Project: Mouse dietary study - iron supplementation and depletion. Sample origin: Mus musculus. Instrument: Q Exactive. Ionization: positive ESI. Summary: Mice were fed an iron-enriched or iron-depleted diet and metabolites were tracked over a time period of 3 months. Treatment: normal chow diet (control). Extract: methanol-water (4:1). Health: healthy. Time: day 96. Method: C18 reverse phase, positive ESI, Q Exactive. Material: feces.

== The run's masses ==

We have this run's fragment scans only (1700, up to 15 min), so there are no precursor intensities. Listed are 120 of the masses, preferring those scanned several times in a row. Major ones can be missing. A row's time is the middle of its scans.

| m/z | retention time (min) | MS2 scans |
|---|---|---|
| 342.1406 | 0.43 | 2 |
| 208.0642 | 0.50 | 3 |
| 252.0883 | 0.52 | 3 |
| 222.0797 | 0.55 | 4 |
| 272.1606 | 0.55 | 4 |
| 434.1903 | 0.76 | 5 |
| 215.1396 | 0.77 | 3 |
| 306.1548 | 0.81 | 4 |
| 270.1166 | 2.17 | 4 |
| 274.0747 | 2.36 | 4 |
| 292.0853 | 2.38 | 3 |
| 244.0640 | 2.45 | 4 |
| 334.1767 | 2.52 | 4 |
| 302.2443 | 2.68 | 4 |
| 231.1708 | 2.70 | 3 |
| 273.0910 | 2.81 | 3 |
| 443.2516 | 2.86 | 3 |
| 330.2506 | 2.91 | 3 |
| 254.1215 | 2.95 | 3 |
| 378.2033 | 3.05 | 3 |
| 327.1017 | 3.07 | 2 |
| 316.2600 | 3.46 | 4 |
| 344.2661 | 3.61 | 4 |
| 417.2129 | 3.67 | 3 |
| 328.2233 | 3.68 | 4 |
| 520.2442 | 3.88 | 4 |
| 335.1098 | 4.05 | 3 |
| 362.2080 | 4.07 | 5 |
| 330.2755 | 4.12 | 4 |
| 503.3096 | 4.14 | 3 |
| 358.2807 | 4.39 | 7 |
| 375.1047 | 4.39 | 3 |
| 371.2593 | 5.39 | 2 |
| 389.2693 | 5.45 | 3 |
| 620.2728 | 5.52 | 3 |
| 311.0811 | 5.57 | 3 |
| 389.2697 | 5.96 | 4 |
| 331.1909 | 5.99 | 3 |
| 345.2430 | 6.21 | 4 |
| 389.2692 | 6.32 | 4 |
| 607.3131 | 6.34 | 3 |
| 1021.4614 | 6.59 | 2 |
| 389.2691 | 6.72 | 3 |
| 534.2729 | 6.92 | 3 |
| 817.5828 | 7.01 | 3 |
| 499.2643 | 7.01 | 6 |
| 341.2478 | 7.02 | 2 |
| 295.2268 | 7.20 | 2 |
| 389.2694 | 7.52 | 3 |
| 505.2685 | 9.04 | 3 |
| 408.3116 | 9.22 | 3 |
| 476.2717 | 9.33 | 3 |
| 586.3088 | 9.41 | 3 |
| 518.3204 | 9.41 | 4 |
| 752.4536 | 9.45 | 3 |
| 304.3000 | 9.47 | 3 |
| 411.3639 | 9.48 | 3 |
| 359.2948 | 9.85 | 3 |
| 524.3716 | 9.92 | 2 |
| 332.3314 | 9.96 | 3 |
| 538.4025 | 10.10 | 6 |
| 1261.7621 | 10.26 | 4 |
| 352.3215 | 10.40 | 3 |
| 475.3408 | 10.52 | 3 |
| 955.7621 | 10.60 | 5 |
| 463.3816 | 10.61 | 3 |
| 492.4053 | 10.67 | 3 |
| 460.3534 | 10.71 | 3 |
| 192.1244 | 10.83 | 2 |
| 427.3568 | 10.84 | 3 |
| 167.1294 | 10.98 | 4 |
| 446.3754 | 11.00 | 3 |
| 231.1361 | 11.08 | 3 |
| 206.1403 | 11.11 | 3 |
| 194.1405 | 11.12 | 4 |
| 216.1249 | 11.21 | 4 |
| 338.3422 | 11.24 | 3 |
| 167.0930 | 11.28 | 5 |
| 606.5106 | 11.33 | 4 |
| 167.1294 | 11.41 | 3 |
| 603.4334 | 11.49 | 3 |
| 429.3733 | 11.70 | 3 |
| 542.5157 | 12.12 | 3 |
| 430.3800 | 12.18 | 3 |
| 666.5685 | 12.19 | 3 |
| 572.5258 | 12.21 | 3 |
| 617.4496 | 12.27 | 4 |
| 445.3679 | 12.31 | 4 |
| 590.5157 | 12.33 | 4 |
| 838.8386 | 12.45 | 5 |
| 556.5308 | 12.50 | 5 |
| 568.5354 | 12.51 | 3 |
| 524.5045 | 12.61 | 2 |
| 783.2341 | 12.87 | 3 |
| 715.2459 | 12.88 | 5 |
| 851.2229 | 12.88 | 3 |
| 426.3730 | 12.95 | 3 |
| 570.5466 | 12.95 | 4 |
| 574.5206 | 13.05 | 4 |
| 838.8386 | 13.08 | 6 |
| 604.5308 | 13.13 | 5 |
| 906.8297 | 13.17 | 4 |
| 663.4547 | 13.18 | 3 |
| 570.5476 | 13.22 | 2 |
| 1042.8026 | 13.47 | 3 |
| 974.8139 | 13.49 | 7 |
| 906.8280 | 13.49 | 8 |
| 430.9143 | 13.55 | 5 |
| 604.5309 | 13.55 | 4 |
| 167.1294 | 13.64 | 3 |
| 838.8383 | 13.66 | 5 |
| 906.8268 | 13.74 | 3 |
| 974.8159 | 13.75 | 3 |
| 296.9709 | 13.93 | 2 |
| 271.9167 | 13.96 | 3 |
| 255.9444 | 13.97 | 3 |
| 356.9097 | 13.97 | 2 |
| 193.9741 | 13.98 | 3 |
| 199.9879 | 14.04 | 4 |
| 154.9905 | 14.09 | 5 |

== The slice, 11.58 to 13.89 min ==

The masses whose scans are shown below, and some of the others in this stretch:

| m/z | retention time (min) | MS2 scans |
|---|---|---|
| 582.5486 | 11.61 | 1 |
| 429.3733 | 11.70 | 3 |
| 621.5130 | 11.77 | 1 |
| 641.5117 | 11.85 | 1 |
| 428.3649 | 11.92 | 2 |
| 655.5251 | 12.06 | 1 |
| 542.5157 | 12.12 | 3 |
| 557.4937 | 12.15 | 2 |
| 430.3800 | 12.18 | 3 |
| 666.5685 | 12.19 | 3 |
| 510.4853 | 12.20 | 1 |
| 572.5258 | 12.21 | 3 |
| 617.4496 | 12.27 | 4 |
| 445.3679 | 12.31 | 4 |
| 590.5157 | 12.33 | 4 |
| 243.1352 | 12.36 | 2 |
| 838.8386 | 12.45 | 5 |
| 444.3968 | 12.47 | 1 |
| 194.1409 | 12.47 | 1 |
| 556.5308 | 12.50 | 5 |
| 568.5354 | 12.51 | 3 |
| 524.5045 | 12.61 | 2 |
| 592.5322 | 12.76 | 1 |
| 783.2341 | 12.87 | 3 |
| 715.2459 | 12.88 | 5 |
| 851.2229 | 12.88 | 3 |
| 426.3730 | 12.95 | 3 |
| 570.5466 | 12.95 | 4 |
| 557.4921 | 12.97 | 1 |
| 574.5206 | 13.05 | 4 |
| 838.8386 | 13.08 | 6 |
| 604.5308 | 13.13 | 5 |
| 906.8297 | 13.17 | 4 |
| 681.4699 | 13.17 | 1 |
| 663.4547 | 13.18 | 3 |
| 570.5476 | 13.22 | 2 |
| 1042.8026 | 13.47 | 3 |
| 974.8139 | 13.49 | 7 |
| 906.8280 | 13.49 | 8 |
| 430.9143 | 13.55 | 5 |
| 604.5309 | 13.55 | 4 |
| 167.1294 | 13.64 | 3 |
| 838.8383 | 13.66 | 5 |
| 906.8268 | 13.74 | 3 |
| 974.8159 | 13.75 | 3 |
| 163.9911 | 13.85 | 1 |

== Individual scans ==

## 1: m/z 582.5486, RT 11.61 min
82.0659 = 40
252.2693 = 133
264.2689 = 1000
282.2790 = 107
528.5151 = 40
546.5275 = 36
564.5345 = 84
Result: Candidate ion formulas, none certain: C36H72NO4+, score 0.88. The first would be C36H71NO4 as [M+H]+. If C36H72NO4+: assigned ions: 564.5345 C36H70NO3+, 528.5151 C36H66NO+, 282.2790 C18H36NO+, 264.2689 C18H34N+, 252.2693 C17H34N+, 82.0659 C5H8N+. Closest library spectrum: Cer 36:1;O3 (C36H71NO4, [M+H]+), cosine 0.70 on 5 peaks; too weak to name it.

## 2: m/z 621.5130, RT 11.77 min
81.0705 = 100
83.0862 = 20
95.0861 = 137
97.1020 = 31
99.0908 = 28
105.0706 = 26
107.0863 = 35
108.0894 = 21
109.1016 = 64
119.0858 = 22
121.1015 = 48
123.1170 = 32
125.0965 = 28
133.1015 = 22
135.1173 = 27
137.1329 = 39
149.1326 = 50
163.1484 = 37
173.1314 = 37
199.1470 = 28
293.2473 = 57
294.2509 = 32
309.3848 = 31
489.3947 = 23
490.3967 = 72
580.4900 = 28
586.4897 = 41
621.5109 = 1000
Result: Low-mass fragments fit 163.1484 C12H19+, 149.1326 C11H17+, 137.1329 C10H17+, 135.1173 C10H15+, 133.1015 C10H13+, 125.0965 C8H13O+, 123.1170 C9H15+, 121.1015 C9H13+, 119.0858 C9H11+, 109.1016 C8H13+, 107.0863 C8H11+, 105.0706 C8H9+, 97.1020 C7H13+, 95.0861 C7H11+, 83.0862 C6H11+, 81.0705 C6H9+.

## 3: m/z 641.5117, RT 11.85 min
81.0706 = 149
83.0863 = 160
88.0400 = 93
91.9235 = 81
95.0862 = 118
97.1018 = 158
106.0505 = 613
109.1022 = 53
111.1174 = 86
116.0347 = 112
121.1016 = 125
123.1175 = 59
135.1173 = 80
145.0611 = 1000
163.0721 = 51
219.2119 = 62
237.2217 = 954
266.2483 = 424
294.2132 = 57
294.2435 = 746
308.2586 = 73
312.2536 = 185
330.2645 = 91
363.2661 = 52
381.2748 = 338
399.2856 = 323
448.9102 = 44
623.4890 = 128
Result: C36H69N2O7+; most likely C36H68N2O7 as [M+H]+. No structure assigned. Likely class: Carboxylic acids and derivatives.
Peaks:
  m/z 81.0706 C6H9+
  m/z 83.0863 C6H11+
  m/z 88.0400 C3H6NO2+
  m/z 95.0862 C7H11+
  m/z 97.1018 C7H13+
  m/z 106.0505 C3H8NO3+
  m/z 109.1022 C8H13+
  m/z 111.1174 C8H15+
  m/z 116.0347 C4H6NO3+
  m/z 121.1016 C9H13+
  m/z 123.1175 C9H15+
  m/z 135.1173 C10H15+
  m/z 145.0611 C5H9N2O3+
  m/z 163.0721 C5H11N2O4+
  m/z 219.2119 C16H27+
  m/z 237.2217 C16H29O+
  m/z 266.2483 C17H32NO+
  m/z 294.2435 C18H32NO2+
  m/z 308.2586 C19H34NO2+
  m/z 312.2536 C18H34NO3+
  m/z 330.2645 C18H36NO4+
  m/z 381.2748 C21H37N2O4+
  m/z 399.2856 C21H39N2O5+
Candidates for C36H68N2O7 [M+H]+, with the chance of each:
  10% CC(C)CCCCCCCCCCCC(=O)OC(CCCCCCCCCCC(C)C)CC(=O)NCC(=O)NC(CO)C(=O)O
  8% Topostin D (D640), CCCCCCCCCCCCCC(CC(=O)NCC(=O)NC(CO)C(=O)O)OC(=O)CCCCCCCCCCCC(C)C
  82% something else

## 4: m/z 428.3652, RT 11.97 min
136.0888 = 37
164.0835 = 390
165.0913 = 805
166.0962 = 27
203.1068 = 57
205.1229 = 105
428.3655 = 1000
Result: Candidate ion formulas, none certain: C25H51NO2P+, score 0.08.

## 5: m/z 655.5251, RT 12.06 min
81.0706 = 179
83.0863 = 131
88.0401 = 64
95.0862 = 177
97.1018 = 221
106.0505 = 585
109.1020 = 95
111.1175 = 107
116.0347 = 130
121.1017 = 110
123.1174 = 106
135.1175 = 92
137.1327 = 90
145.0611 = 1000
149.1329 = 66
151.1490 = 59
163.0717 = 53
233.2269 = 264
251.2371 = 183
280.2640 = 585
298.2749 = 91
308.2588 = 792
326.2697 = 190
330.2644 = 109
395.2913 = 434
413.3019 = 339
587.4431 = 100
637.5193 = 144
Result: C37H71N2O7+; most likely C37H70N2O7 as [M+H]+. No structure assigned.
Peaks:
  m/z 81.0706 C6H9+
  m/z 83.0863 C6H11+
  m/z 88.0401 C3H6NO2+
  m/z 95.0862 C7H11+
  m/z 97.1018 C7H13+
  m/z 106.0505 C3H8NO3+
  m/z 109.1020 C8H13+
  m/z 111.1175 C8H15+
  m/z 116.0347 C4H6NO3+
  m/z 121.1017 C9H13+
  m/z 123.1174 C9H15+
  m/z 135.1175 C10H15+
  m/z 137.1327 C10H17+
  m/z 145.0611 C5H9N2O3+
  m/z 149.1329 C11H17+
  m/z 151.1490 C11H19+
  m/z 163.0717 C5H11N2O4+
  m/z 233.2269 C17H29+
  m/z 251.2371 C17H31O+
  m/z 280.2640 C18H34NO+
  m/z 298.2749 C18H36NO2+
  m/z 308.2588 C19H34NO2+
  m/z 326.2697 C19H36NO3+
  m/z 330.2644 C18H36NO4+
  m/z 395.2913 C22H39N2O4+
  m/z 413.3019 C22H41N2O5+
  m/z 637.5193 C37H69N2O6+

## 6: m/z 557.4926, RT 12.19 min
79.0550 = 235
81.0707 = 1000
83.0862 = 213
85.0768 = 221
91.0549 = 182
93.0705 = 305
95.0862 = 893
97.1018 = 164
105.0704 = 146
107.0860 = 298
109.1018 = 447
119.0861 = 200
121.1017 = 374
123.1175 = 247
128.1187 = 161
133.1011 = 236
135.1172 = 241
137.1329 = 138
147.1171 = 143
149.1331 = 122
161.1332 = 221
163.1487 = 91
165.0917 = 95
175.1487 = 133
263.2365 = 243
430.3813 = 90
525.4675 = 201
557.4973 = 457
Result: Tentative composition C37H65O3+.
Peaks:
  m/z 79.0550 C6H7+
  m/z 81.0707 C6H9+
  m/z 83.0862 C6H11+
  m/z 91.0549 C7H7+
  m/z 93.0705 C7H9+
  m/z 95.0862 C7H11+
  m/z 97.1018 C7H13+
  m/z 105.0704 C8H9+
  m/z 107.0860 C8H11+
  m/z 109.1018 C8H13+
  m/z 119.0861 C9H11+
  m/z 121.1017 C9H13+
  m/z 123.1175 C9H15+
  m/z 133.1011 C10H13+
  m/z 135.1172 C10H15+
  m/z 137.1329 C10H17+
  m/z 147.1171 C11H15+
  m/z 149.1331 C11H17+
  m/z 161.1332 C12H17+
  m/z 163.1487 C12H19+
  m/z 165.0917 C10H13O2+
  m/z 175.1487 C13H19+
  m/z 525.4675 C36H61O2+
  m/z 557.4973 C37H65O3+ precursor

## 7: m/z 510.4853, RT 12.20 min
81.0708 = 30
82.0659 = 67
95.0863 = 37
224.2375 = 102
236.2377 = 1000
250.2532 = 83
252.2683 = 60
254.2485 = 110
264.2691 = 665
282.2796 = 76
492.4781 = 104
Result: Tentatively the lipid Cer 32:1;O2 (C32H63NO3, [M+H]+).
Peaks:
  m/z 82.0659 C5H8N+
  m/z 224.2375 C15H30N+
  m/z 236.2377 C16H30N+
  m/z 250.2532 C17H32N+
  m/z 252.2683 C17H34N+
  m/z 254.2485 C16H32NO+
  m/z 264.2691 C18H34N+
  m/z 282.2796 C18H36NO+
  m/z 492.4781 C32H62NO2+

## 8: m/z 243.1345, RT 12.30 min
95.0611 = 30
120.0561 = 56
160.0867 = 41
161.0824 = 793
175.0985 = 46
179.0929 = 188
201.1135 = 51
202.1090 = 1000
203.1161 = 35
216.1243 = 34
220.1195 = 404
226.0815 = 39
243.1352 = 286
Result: Tentative composition C12H15N6+. This ion alone may not settle the call.
Peaks:
  m/z 120.0561 C6H6N3+
  m/z 160.0867 C9H10N3+
  m/z 161.0824 C8H9N4+
  m/z 175.0985 C9H11N4+
  m/z 201.1135 C11H13N4+
  m/z 202.1090 C10H12N5+
  m/z 243.1352 C12H15N6+ precursor

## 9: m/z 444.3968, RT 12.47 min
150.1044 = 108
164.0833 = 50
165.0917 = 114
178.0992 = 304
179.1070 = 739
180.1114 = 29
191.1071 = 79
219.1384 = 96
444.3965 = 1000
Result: Candidate ion formulas, none certain: C26H55NO2P+, score 0.19.

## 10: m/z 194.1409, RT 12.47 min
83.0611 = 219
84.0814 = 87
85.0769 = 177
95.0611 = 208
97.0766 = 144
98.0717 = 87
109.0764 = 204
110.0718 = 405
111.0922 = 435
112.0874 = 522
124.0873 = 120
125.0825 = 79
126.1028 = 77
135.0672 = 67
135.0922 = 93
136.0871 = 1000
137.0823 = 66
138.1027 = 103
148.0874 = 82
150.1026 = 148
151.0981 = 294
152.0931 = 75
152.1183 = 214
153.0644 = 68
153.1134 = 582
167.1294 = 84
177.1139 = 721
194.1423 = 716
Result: Precursor loses NH3 to 177.1139. Candidate ion formulas, none certain: C9H16N5+, score 0.82. If C9H16N5+: assigned ions: 167.1294 C8H15N4+, 153.1134 C7H13N4+, 152.1183 C8H14N3+, 152.0931 C6H10N5+, 151.0981 C7H11N4+, 150.1026 C8H12N3+, 148.0874 C8H10N3+, 138.1027 C7H12N3+, 137.0823 C6H9N4+, 136.0871 C7H10N3+, 135.0922 C8H11N2+, 135.0672 C6H7N4+, 126.1028 C6H12N3+, 125.0825 C5H9N4+, 124.0873 C6H10N3+, 112.0874 C5H10N3+, 111.0922 C6H11N2+, 110.0718 C5H8N3+, 109.0764 C6H9N2+, 98.0717 C4H8N3+, 97.0766 C5H9N2+, 95.0611 C5H7N2+, 85.0769 C4H9N2+, 84.0814 C5H10N+, 83.0611 C4H7N2+.

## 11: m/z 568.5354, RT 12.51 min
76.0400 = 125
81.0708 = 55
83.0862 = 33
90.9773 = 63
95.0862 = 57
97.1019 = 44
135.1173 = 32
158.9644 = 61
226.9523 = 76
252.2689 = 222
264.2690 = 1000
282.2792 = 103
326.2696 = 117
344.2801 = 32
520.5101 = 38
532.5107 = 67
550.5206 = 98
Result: Low-mass fragments fit 95.0862 C7H11+, 81.0708 C6H9+, 76.0400 C2H6NO2+.

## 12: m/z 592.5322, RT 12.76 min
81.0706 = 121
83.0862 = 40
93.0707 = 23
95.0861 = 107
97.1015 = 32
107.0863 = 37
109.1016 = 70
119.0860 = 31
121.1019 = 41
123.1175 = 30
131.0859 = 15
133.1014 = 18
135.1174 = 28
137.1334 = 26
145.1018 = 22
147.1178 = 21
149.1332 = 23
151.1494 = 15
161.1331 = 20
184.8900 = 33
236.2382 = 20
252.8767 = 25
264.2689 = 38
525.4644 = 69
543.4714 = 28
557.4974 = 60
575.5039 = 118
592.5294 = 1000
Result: Precursor loses H2O + NH3 to 557.4974. Candidate ion formulas, none certain: C37H70NO4+, score 0.53. The first would be C37H66O4 as [M+NH4]+. If C37H70NO4+: assigned ions: 575.5039 C37H67O4+, 264.2689 C18H34N+, 236.2382 C16H30N+, 161.1331 C12H17+, 151.1494 C11H19+, 149.1332 C11H17+, 147.1178 C11H15+, 145.1018 C11H13+, 137.1334 C10H17+, 135.1174 C10H15+, 133.1014 C10H13+, 131.0859 C10H11+, 123.1175 C9H15+, 121.1019 C9H13+, 119.0860 C9H11+, 109.1016 C8H13+, 107.0863 C8H11+, 97.1015 C7H13+, 95.0861 C7H11+, 93.0707 C7H9+, 83.0862 C6H11+, 81.0706 C6H9+. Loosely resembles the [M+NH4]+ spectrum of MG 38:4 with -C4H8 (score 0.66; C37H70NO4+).

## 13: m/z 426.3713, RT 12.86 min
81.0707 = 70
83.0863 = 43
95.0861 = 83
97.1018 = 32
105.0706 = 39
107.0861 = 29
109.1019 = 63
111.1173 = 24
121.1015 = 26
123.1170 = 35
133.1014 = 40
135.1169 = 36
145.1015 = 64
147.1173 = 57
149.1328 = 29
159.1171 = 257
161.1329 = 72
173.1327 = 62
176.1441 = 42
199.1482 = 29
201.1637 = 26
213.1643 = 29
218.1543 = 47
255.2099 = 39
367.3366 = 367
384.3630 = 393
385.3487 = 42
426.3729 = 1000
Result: Tentative composition C29H48NO+. Likely class: Steroids and steroid derivatives.
Peaks:
  m/z 81.0707 C6H9+
  m/z 83.0863 C6H11+
  m/z 95.0861 C7H11+
  m/z 97.1018 C7H13+
  m/z 105.0706 C8H9+
  m/z 107.0861 C8H11+
  m/z 109.1019 C8H13+
  m/z 111.1173 C8H15+
  m/z 121.1015 C9H13+
  m/z 123.1170 C9H15+
  m/z 133.1014 C10H13+
  m/z 135.1169 C10H15+
  m/z 145.1015 C11H13+
  m/z 147.1173 C11H15+
  m/z 149.1328 C11H17+
  m/z 159.1171 C12H15+
  m/z 161.1329 C12H17+
  m/z 173.1327 C13H17+
  m/z 176.1441 C12H18N+
  m/z 199.1482 C15H19+
  m/z 201.1637 C15H21+
  m/z 213.1643 C16H21+
  m/z 218.1543 C14H20NO+
  m/z 367.3366 C27H43+
  m/z 384.3630 C27H46N+
  m/z 385.3487 C27H45O+
  m/z 426.3729 C29H48NO+ precursor
Candidates, with the chance of each:
  7% CC(=O)NC1CCC2(C)C(=CC=C3C2CCC2(C)C3CCC2C(C)CCCC(C)C)C1 as [M+H]+
  4% CC(=O)NC1CC2C3CCC(C(C)CCCC(C)C)C3(C)CCC2C2(C)CCC(O)CC12O as [M+H-2H2O]+
  89% something else

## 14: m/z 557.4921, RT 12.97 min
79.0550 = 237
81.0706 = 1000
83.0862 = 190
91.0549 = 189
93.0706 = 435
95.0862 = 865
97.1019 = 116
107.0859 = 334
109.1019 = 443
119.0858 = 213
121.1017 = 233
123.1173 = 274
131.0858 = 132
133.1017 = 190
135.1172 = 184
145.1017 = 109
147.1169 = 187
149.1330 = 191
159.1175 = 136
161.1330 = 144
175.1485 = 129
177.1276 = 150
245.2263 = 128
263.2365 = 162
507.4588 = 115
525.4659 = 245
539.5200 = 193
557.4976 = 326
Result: Tentative composition C37H65O3+.
Peaks:
  m/z 79.0550 C6H7+
  m/z 81.0706 C6H9+
  m/z 83.0862 C6H11+
  m/z 91.0549 C7H7+
  m/z 93.0706 C7H9+
  m/z 95.0862 C7H11+
  m/z 97.1019 C7H13+
  m/z 107.0859 C8H11+
  m/z 109.1019 C8H13+
  m/z 119.0858 C9H11+
  m/z 121.1017 C9H13+
  m/z 123.1173 C9H15+
  m/z 131.0858 C10H11+
  m/z 133.1017 C10H13+
  m/z 135.1172 C10H15+
  m/z 145.1017 C11H13+
  m/z 147.1169 C11H15+
  m/z 149.1330 C11H17+
  m/z 159.1175 C12H15+
  m/z 161.1330 C12H17+
  m/z 175.1485 C13H19+
  m/z 177.1276 C12H17O+
  m/z 245.2263 C18H29+
  m/z 507.4588 C36H59O+
  m/z 525.4659 C36H61O2+
  m/z 557.4976 C37H65O3+ precursor

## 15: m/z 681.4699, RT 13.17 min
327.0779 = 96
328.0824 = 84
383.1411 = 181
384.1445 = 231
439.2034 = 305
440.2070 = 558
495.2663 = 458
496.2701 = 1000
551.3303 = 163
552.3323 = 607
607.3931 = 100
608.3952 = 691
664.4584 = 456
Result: Candidate ion formulas, none certain: C37H65N2O9+, score 0.13.

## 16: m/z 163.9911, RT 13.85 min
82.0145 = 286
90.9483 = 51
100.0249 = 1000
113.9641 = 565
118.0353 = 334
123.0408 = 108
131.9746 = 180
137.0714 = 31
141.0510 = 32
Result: Probably not a sample metabolite as such: iron adduct ion, FeC5H6N3+.

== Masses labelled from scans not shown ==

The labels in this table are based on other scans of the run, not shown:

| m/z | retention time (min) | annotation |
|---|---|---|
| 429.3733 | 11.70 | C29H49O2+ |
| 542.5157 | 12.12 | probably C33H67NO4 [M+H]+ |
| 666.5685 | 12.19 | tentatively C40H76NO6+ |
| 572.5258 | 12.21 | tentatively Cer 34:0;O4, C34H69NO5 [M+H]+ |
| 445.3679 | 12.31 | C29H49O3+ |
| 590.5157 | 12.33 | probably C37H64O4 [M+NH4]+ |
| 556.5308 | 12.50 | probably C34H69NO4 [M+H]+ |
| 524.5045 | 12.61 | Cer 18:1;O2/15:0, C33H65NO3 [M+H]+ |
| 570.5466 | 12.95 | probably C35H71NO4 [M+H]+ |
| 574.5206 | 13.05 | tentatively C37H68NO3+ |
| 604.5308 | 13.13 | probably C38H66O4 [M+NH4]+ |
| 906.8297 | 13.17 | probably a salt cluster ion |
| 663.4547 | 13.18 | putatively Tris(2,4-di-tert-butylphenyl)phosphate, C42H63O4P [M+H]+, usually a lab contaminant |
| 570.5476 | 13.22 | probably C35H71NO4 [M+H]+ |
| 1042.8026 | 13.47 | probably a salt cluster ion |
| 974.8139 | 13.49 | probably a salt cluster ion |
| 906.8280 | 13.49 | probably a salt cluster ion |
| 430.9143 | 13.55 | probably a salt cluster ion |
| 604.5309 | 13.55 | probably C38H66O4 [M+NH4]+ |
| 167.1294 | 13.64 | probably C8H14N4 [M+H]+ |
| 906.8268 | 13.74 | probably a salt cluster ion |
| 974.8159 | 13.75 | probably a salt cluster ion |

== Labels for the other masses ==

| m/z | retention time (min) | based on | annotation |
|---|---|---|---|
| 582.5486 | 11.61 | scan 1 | unknown |
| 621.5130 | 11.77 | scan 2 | unknown |
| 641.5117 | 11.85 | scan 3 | probably C36H68N2O7 [M+H]+ |
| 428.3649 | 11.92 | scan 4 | unknown |
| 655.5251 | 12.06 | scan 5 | probably C37H70N2O7 [M+H]+ |
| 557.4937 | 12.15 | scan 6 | tentatively C37H65O3+ |
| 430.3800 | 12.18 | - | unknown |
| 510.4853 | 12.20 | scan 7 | tentatively Cer 32:1;O2, C32H63NO3 [M+H]+ |
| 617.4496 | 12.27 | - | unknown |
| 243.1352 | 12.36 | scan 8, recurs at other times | tentatively C12H15N6+ (perhaps background, or a peak's tail) |
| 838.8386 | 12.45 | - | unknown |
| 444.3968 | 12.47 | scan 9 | unknown |
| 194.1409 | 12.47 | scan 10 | unknown |
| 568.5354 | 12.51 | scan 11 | unknown |
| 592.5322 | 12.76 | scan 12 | unknown |
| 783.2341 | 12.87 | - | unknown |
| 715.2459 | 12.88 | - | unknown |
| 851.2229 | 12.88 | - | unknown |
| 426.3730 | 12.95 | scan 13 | tentatively C29H48NO+ |
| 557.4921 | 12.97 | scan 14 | tentatively C37H65O3+ |
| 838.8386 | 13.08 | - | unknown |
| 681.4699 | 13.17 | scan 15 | unknown |
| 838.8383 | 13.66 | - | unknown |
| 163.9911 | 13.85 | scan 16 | probably an iron adduct ion |